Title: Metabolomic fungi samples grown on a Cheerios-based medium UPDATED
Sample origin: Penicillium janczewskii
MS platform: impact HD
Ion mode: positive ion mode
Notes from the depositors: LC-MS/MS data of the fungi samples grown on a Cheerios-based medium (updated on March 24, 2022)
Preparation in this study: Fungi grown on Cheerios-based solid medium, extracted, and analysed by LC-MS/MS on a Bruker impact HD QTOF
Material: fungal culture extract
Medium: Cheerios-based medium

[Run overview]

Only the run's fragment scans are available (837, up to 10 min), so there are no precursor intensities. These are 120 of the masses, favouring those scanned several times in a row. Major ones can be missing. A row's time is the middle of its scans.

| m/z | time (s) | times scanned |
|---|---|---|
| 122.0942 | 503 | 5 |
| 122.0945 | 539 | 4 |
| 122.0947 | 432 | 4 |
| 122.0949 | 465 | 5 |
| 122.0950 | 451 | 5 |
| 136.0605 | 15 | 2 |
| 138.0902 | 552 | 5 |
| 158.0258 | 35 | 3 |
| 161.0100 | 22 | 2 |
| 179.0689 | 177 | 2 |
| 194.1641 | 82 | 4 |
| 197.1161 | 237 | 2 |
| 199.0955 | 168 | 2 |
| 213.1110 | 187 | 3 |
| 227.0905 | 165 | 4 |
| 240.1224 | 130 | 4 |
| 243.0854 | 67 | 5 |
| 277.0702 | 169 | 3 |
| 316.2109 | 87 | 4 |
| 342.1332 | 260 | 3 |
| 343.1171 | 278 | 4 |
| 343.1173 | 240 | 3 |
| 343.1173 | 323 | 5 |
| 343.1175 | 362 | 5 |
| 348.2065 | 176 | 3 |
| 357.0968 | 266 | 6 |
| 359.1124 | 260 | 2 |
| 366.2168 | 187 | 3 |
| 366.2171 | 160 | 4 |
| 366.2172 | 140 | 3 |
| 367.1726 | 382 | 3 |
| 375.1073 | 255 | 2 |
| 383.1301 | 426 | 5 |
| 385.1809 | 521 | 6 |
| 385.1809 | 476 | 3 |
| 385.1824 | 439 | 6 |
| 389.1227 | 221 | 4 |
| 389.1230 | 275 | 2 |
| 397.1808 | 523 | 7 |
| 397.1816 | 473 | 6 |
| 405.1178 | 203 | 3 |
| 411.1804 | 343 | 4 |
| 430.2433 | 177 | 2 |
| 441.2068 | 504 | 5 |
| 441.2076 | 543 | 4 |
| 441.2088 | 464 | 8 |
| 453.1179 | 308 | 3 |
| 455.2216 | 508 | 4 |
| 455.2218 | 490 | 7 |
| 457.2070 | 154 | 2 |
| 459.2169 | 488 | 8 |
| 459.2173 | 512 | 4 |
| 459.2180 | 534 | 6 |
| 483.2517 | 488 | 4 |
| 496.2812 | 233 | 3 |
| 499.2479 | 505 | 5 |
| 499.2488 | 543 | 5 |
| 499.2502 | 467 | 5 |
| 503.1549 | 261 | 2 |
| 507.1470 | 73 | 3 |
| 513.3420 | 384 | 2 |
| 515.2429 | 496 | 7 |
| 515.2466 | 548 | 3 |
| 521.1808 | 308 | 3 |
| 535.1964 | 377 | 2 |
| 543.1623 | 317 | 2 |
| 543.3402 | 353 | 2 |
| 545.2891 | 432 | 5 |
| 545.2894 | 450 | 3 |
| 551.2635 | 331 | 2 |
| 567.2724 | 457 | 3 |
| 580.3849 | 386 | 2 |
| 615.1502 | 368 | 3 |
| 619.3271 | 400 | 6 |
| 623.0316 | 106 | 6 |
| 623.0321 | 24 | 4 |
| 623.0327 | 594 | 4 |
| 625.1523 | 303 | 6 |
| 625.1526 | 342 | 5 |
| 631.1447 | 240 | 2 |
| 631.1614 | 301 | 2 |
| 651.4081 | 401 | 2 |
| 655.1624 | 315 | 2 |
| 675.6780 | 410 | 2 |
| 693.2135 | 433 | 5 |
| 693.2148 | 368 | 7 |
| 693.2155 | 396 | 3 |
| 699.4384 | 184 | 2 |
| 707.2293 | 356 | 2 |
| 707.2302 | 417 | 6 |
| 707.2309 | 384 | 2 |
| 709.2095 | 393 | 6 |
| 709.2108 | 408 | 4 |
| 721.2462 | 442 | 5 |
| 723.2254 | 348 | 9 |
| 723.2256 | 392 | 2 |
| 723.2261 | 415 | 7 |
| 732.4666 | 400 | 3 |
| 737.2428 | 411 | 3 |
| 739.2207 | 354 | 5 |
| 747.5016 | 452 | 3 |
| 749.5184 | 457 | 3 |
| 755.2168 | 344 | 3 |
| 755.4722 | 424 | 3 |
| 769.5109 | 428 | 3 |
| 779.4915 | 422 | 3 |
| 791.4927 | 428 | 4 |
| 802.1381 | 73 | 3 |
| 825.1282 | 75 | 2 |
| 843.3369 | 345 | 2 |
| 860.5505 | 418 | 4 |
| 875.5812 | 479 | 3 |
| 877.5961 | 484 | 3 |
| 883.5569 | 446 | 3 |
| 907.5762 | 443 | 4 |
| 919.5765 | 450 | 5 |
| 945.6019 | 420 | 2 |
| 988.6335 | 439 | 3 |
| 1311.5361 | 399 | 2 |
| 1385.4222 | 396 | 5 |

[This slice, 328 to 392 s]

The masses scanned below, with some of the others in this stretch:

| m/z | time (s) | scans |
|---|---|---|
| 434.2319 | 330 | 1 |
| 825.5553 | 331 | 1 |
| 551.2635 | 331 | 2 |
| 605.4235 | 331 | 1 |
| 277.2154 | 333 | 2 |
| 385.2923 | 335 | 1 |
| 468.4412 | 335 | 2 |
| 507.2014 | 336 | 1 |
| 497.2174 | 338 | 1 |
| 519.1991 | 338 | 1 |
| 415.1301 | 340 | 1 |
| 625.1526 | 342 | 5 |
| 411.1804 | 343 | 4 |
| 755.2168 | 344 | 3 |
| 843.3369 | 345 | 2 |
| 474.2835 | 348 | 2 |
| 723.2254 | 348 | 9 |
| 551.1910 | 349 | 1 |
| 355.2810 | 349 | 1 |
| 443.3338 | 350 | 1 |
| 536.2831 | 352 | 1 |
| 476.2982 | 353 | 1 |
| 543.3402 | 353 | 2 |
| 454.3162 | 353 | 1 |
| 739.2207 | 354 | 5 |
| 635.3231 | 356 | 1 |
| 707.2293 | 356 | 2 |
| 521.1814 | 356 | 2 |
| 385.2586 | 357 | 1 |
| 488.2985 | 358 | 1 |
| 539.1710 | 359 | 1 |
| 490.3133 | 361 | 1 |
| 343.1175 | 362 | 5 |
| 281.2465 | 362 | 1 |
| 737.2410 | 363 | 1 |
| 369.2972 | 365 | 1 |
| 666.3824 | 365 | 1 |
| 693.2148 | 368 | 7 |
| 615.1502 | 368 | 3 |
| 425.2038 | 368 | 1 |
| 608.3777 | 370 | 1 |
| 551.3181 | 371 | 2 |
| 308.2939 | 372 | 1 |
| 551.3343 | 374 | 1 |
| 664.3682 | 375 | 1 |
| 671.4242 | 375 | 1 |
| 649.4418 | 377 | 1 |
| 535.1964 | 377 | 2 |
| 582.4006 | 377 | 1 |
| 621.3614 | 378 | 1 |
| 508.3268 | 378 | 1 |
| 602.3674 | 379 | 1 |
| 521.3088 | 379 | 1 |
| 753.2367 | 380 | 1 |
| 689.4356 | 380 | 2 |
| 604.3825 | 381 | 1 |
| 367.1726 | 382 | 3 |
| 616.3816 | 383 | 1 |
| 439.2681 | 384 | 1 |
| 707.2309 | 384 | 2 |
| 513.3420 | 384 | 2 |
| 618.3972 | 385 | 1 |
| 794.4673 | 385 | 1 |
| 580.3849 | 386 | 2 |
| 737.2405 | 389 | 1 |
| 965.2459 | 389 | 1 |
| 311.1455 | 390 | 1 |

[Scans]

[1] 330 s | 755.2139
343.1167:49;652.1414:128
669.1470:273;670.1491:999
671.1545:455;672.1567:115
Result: Candidate ion formulas, none certain: C32H39N2O19+, score 0.20.

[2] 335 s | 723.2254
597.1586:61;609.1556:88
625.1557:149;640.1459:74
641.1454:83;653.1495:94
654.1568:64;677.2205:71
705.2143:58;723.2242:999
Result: Level 4: C35H42BrF3N2O6 | [M+H]+.
Peak assignments: 625.1557 C34H33BrF3O3+; 640.1459 C30H34BrF3NO6+ (loss of C5H9N); 653.1495 C30H33BrF3N2O6+ (loss of C5H10); 677.2205 C34H41BrF3N2O4+ (loss of CH2O2); 705.2143 C35H41BrF3N2O5+ (loss of H2O); 723.2242 C35H43BrF3N2O6+ (precursor)

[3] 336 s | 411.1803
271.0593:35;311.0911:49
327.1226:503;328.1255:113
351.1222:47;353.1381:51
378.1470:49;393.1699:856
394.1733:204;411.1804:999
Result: Likely formula C24H26O6 ([M+H]+, ion C24H27O6+). (p = 0.97).
Peak assignments: 271.0593 C15H11O5+; 311.0911 C18H15O5+; 327.1226 C19H19O5+ (loss of C5H8O); 351.1222 C21H19O5+ (loss of C3H8O); 353.1381 C21H21O5+ (loss of C3H6O); 393.1699 C24H25O5+ (loss of H2O); 411.1804 C24H27O6+ (precursor)

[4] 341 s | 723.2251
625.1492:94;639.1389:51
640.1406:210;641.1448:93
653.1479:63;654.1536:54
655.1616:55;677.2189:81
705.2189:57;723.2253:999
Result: Candidate ion formulas, none certain: C32H39N2O17+, score 0.29. Precursor loses CH2O2 to 677.2189, C5H8 to 655.1616.

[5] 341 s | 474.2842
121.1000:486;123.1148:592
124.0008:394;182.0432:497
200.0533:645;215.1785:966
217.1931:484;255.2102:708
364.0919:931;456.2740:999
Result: Likely formula C27H39NO6 ([M+H]+, ion C27H40NO6+). (p = 0.86).
Peak assignments: 121.1000 C9H13+; 182.0432 C8H8NO4+; 215.1785 C16H23+; 217.1931 C16H25+; 255.2102 C19H27+; 456.2740 C27H38NO5+ (loss of H2O)

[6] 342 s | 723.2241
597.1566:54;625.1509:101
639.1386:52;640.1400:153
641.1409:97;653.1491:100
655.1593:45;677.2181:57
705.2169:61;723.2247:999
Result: Candidate ion formulas, none certain: C32H39N2O17+, score 0.34. Precursor loses CH2O2 to 677.2181, C5H8 to 655.1593.

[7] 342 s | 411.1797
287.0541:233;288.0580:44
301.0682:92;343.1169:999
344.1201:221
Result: Likely formula C24H26O6 ([M+H]+, ion C24H27O6+). (p = 0.96). Likely class: Benzopyrans.
Peak assignments: 287.0541 C15H11O6+; 301.0682 C16H13O6+; 343.1169 C19H19O6+ (loss of C5H8)

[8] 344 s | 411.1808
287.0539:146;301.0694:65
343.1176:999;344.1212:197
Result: Likely formula C24H26O6 ([M+H]+, ion C24H27O6+). (p = 0.96). Likely class: Benzopyrans.
Peak assignments: 287.0539 C15H11O6+; 301.0694 C16H13O6+; 343.1176 C19H19O6+ (loss of C5H8)

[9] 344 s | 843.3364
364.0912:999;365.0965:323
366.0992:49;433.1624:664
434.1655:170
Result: Comes out with scan 3, and together they fit one molecule, C24H26O6, as [M+H]+ there and [2M+Na]+ here. The ion is then C48H52NaO12+.

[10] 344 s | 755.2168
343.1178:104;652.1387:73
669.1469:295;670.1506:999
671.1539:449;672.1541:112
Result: Candidate ion formulas, none certain: C32H39N2O19+, score 0.10.

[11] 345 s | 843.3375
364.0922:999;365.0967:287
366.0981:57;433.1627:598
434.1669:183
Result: Comes out with scan 3, and together they fit one molecule, C24H26O6, as [M+H]+ there and [2M+Na]+ here. That would make the ion C48H52NaO12+.

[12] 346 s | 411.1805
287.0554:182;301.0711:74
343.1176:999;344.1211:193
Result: Likely formula C24H26O6 ([M+H]+, ion C24H27O6+). (p = 0.96). Likely class: Benzopyrans.
Peak assignments: 287.0554 C15H11O6+; 301.0711 C16H13O6+; 343.1176 C19H19O6+ (loss of C5H8)

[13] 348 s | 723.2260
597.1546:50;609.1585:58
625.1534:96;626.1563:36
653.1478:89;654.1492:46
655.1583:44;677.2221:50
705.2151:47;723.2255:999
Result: Precursor loses H2O to 705.2151, CH2O2 to 677.2221, C5H8 to 655.1583.

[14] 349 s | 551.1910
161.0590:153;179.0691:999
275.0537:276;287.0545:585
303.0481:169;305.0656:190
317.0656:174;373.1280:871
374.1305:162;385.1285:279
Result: Tentatively Erabulenol B, COc1c(O)c2c3c(c1O)C(=O)C1(O)C(=C3C(C)=C(Cc3c(O)c(C)cc(C(C)=O)c3O)C2=O)OC(C)C1(C)C or a related isomer (C30H30O10, [M+H]+). (p = 0.50).
Structure candidates for C30H30O10 [M+H]+, most likely first: Erabulenol B, COc1c(O)c2c3c(c1O)C(=O)C1(O)C(=C3C(C)=C(Cc3c(O)c(C)cc(C(C)=O)c3O)C2=O)OC(C)C1(C)C (39%); not listed (61%)
Peak assignments: 161.0590 C10H9O2+; 179.0691 C10H11O3+; 275.0537 C14H11O6+; 287.0545 C15H11O6+; 303.0481 C15H11O7+; 305.0656 C15H13O7+; 317.0656 C16H13O7+; 373.1280 C20H21O7+; 385.1285 C21H21O7+

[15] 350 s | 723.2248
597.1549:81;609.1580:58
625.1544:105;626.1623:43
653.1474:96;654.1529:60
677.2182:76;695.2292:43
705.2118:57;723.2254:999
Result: Candidate ion formulas, none certain: C32H39N2O17+, score 0.30. Precursor loses H2O to 705.2118, CO to 695.2292, CH2O2 to 677.2182.

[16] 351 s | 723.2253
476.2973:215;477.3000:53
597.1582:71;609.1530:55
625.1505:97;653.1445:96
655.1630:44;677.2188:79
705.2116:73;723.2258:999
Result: C35H43BrF3N2O6+ fits the precursor's mass; [M+H]+ of C35H42BrF3N2O6. Structure not assigned.
Peak assignments: 653.1445 C30H33BrF3N2O6+ (loss of C5H10); 655.1630 C30H35BrF3N2O6+ (loss of C5H8); 677.2188 C34H41BrF3N2O4+ (loss of CH2O2); 705.2116 C35H41BrF3N2O5+ (loss of H2O); 723.2258 C35H43BrF3N2O6+ (precursor)

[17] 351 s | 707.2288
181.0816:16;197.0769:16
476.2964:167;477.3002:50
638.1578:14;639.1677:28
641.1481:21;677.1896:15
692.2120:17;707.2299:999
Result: Precursor loses C5H8 to 639.1677.

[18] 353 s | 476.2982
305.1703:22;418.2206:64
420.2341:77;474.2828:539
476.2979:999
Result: Ion formula probably C25H43NNaO6+. This scan alone may not settle the call.

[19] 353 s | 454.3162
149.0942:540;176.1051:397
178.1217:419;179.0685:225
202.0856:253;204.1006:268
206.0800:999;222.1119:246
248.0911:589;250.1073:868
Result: Ion formula probably C25H44NO6+. Another ion of the same compound would help confirm this. (p = 0.67).
Peak assignments: 178.1217 C11H16NO+; 179.0685 C10H11O3+; 202.0856 C12H12NO2+; 204.1006 C12H14NO2+; 206.0800 C11H12NO3+; 222.1119 C12H16NO3+; 248.0911 C13H14NO4+

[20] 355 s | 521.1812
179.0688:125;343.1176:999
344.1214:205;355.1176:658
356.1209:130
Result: Candidate ion formulas, none certain: C29H29O9+, score 0.29.

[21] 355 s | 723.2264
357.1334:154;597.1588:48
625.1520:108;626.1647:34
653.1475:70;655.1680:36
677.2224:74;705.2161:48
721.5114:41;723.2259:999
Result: Candidate ion formulas, none certain: C32H39N2O17+, score 0.14. Precursor loses H2O to 705.2161, CH2O2 to 677.2224.

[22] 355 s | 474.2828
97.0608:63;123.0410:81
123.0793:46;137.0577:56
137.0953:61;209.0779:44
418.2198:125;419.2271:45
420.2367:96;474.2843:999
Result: Precursor loses C4H8 to 418.2198.

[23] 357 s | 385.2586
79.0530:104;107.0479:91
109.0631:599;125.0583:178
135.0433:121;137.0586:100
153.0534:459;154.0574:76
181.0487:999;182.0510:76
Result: Likely formula C21H36O6 ([M+H]+, ion C21H37O6+). (p = 0.95).
Structure candidates for C21H36O6 [M+H]+, most likely first: tributyl cyclohexane-1,2,3-tricarboxylate, CCCCOC(=O)C1CCCC(C(=O)OCCCC)C1C(=O)OCCCC (22%); tributyl cyclohexane-1,2,4-tricarboxylate, CCCCOC(=O)C1CCC(C(=O)OCCCC)C(C(=O)OCCCC)C1 (15%); tris(2-methylpropyl) cyclohexane-1,2,3-tricarboxylate, CC(C)COC(=O)C1CCCC(C(=O)OCC(C)C)C1C(=O)OCC(C)C (9%); tributyl cyclohexane-1,3,5-tricarboxylate, CCCCOC(=O)C1CC(C(=O)OCCCC)CC(C(=O)OCCCC)C1 (6%); tris(2-methylpropyl) cyclohexane-1,2,4-tricarboxylate, CC(C)COC(=O)C1CCC(C(=O)OCC(C)C)C(C(=O)OCC(C)C)C1 (6%); not listed (42%)
Peak assignments: 79.0530 C6H7+; 107.0479 C7H7O+; 125.0583 C7H9O2+; 135.0433 C8H7O2+; 137.0586 C8H9O2+; 153.0534 C8H9O3+; 181.0487 C9H9O4+

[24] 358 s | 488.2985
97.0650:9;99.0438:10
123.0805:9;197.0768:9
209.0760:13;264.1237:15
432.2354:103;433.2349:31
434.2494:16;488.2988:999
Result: Ion formula probably C26H43NNaO6+. This scan alone may not settle the call. (p = 0.82).
Peak assignments: 97.0650 C6H9O+; 99.0438 C5H7O2+; 123.0805 C8H11O+; 197.0768 C8H14NaO4+; 264.1237 C14H18NO4+; 432.2354 C22H35NNaO6+ (loss of C4H8); 488.2988 C26H43NNaO6+ (precursor)

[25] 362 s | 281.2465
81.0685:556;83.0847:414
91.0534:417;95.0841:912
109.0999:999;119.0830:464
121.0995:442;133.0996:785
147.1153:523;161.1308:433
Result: The ion is C18H33O2+.

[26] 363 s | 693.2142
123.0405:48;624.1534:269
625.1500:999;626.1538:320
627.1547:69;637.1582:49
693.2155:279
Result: Candidate ion formulas, none certain: C31H37N2O16+, score 0.09. Precursor loses C5H8 to 625.1500.

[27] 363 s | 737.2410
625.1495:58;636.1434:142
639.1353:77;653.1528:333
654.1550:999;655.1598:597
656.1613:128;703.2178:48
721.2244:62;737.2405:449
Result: Candidate ion formulas, none certain: C33H41N2O17+, score 0.22.

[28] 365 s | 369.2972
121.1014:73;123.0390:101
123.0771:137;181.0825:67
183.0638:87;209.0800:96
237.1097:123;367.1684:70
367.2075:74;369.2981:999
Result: Fragments with one fitting formula: 121.1014 C9H13+.

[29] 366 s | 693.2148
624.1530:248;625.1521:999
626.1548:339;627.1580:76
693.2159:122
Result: Candidate ion formulas, none certain: C31H37N2O16+, score 0.14. Precursor loses C5H8 to 625.1521.

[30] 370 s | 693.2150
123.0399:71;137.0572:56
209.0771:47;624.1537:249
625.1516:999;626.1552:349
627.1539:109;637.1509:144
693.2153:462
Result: Precursor loses C4H8 to 637.1509, C5H8 to 625.1516.

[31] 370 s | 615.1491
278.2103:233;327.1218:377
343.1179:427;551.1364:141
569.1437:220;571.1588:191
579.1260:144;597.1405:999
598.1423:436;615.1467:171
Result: The ion is C33H27O12+. (p = 0.98).
Peak assignments: 327.1218 C19H19O5+; 343.1179 C19H19O6+; 551.1364 C32H23O9+ (loss of CH2O2 + H2O); 569.1437 C32H25O10+ (loss of CH2O2); 571.1588 C32H27O10+ (loss of CO2); 579.1260 C33H23O10+ (loss of 2 H2O); 597.1405 C33H25O11+ (loss of H2O); 615.1467 C33H27O12+ (precursor)

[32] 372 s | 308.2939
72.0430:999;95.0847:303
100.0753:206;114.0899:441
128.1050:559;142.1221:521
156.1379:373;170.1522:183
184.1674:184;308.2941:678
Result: A weak lead: FA 18:2 amide of dimethylamine, C20H37NO, [M+H]+. (p = 0.58).
Peak assignments: 72.0430 C3H6NO+; 95.0847 C7H11+; 100.0753 C5H10NO+; 114.0899 C6H12NO+; 142.1221 C8H16NO+; 156.1379 C9H18NO+; 170.1522 C10H20NO+; 308.2941 C20H38NO+ (precursor)

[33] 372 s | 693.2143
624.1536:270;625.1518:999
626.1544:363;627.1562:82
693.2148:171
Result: Candidate ion formulas, none certain: C31H37N2O16+, score 0.16; C28H41N2O16S+, score 0.10. Precursor loses C5H8 to 625.1518.

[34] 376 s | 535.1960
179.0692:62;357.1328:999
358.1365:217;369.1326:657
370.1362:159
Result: Candidate ion formulas, none certain: C30H31O9+, score 0.41.

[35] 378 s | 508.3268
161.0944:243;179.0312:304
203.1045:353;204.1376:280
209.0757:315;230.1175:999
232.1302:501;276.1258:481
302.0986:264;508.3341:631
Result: Ion formula probably C28H46NO7+. This scan alone may not settle the call.

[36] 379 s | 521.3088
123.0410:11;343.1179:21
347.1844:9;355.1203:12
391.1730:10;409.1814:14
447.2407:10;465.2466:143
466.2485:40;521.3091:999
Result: Likely formula C27H46O8 ([M+Na]+, ion C27H46NaO8+). This scan alone may not settle the call. (p = 0.80).
Peak assignments: 347.1844 C18H28NaO5+; 391.1730 C19H28NaO7+; 409.1814 C19H30NaO8+; 465.2466 C23H38NaO8+ (loss of C4H8); 521.3091 C27H46NaO8+ (precursor)

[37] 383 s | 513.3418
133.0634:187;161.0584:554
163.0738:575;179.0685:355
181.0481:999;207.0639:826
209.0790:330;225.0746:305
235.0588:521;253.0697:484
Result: Likely formula C28H48O8 ([M+H]+, ion C28H49O8+). (p = 0.86).
Peak assignments: 133.0634 C9H9O+; 161.0584 C10H9O2+; 163.0738 C10H11O2+; 179.0685 C10H11O3+; 181.0481 C9H9O4+; 207.0639 C11H11O4+; 209.0790 C11H13O4+; 225.0746 C11H13O5+; 235.0588 C12H11O5+; 253.0697 C12H13O6+

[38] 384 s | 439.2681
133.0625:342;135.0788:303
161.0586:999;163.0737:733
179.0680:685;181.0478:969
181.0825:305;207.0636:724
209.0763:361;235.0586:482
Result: Ion formula probably C24H39O7+. This scan alone may not settle the call.

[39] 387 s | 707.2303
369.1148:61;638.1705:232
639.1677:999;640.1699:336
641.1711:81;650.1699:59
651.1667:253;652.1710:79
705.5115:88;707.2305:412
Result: Precursor loses C4H8 to 651.1667, C5H8 to 639.1677.

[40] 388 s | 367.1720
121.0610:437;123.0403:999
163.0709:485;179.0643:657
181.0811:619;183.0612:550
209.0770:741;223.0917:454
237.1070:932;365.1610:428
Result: Ion formula probably C17H28NaO7+. The call may need more than this one scan. (p = 0.69).
Peak assignments: 121.0610 C6H10NaO+; 183.0612 C7H12NaO4+; 209.0770 C9H14NaO4+

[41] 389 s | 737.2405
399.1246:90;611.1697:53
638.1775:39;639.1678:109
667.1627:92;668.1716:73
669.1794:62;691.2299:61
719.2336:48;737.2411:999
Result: Candidate ion formulas, none certain: C33H41N2O17+, score 0.21. Precursor loses CH2O2 to 691.2299, C5H8 to 669.1794.

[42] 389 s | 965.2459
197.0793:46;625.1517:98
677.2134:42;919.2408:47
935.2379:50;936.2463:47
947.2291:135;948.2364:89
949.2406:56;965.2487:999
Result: Precursor loses H2O to 947.2291, CH2O to 935.2379, CH2O2 to 919.2408.

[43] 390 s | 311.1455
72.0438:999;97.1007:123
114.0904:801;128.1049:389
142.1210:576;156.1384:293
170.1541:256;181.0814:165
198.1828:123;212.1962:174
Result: Ion formula probably C14H24NaO6+. This scan alone may not settle the call.

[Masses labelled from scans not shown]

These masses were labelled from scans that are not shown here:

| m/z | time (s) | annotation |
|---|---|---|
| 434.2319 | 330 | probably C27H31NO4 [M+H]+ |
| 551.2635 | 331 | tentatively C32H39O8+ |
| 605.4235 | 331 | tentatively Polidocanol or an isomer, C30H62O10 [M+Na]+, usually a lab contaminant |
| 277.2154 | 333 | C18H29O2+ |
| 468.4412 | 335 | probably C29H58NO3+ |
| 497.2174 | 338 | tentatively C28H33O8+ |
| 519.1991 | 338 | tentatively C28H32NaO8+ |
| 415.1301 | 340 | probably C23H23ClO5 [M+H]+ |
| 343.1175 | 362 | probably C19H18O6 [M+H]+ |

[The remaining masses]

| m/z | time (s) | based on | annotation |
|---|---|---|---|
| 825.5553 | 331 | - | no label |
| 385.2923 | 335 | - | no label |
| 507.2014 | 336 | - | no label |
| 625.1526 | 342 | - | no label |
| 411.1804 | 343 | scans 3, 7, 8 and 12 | probably C24H26O6 [M+H]+ |
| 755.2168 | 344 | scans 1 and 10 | no label |
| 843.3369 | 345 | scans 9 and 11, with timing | probably [2M+Na]+ of the molecule that gives 411.1804 (C24H26O6) |
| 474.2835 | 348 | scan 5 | probably C27H39NO6 [M+H]+ |
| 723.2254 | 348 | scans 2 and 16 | probably C35H42BrF3N2O6 [M+H]+ |
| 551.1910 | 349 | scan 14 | tentatively Erabulenol B or an isomer, C30H30O10 [M+H]+ |
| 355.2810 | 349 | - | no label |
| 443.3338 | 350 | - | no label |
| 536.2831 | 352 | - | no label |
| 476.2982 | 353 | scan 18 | tentatively C25H43NNaO6+ |
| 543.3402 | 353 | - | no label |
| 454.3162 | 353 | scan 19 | tentatively C25H44NO6+ |
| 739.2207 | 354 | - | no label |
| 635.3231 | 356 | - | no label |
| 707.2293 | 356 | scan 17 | no label |
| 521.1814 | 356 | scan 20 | no label |
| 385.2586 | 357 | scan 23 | probably C21H36O6 [M+H]+ |
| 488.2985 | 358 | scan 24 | tentatively C26H43NNaO6+ |
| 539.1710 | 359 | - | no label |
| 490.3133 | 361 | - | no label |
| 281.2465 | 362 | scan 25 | probably C18H33O2+ |
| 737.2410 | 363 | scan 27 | no label |
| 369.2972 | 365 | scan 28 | no label |
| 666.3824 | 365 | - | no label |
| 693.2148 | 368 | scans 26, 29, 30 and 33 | no label |
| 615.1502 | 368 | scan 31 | C33H27O12+ |
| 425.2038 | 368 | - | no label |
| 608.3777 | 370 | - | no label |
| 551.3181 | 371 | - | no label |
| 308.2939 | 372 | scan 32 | tentatively FA 18:2 amide of dimethylamine, C20H37NO [M+H]+ |
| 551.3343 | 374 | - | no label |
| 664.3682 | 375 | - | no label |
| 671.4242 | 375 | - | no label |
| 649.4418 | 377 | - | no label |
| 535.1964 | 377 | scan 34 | no label |
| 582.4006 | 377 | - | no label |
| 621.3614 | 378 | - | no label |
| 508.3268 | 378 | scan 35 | tentatively C28H46NO7+ |
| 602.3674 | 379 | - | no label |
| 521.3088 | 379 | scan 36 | probably C27H46O8 [M+Na]+ |
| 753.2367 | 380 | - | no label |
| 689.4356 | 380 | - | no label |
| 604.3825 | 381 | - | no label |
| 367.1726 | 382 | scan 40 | tentatively C17H28NaO7+ |
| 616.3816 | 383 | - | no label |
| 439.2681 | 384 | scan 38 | tentatively C24H39O7+ |
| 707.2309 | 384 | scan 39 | no label |
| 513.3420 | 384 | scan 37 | probably C28H48O8 [M+H]+ |
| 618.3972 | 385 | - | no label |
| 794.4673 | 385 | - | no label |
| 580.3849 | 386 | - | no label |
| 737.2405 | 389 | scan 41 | no label |
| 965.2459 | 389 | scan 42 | no label |
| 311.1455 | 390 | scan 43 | tentatively C14H24NaO6+ |

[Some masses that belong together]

- At 343 s, 2 masses probably come from one molecule, C24H26O6: 411.1804 [M+H]+ and 843.3369 [2M+Na]+.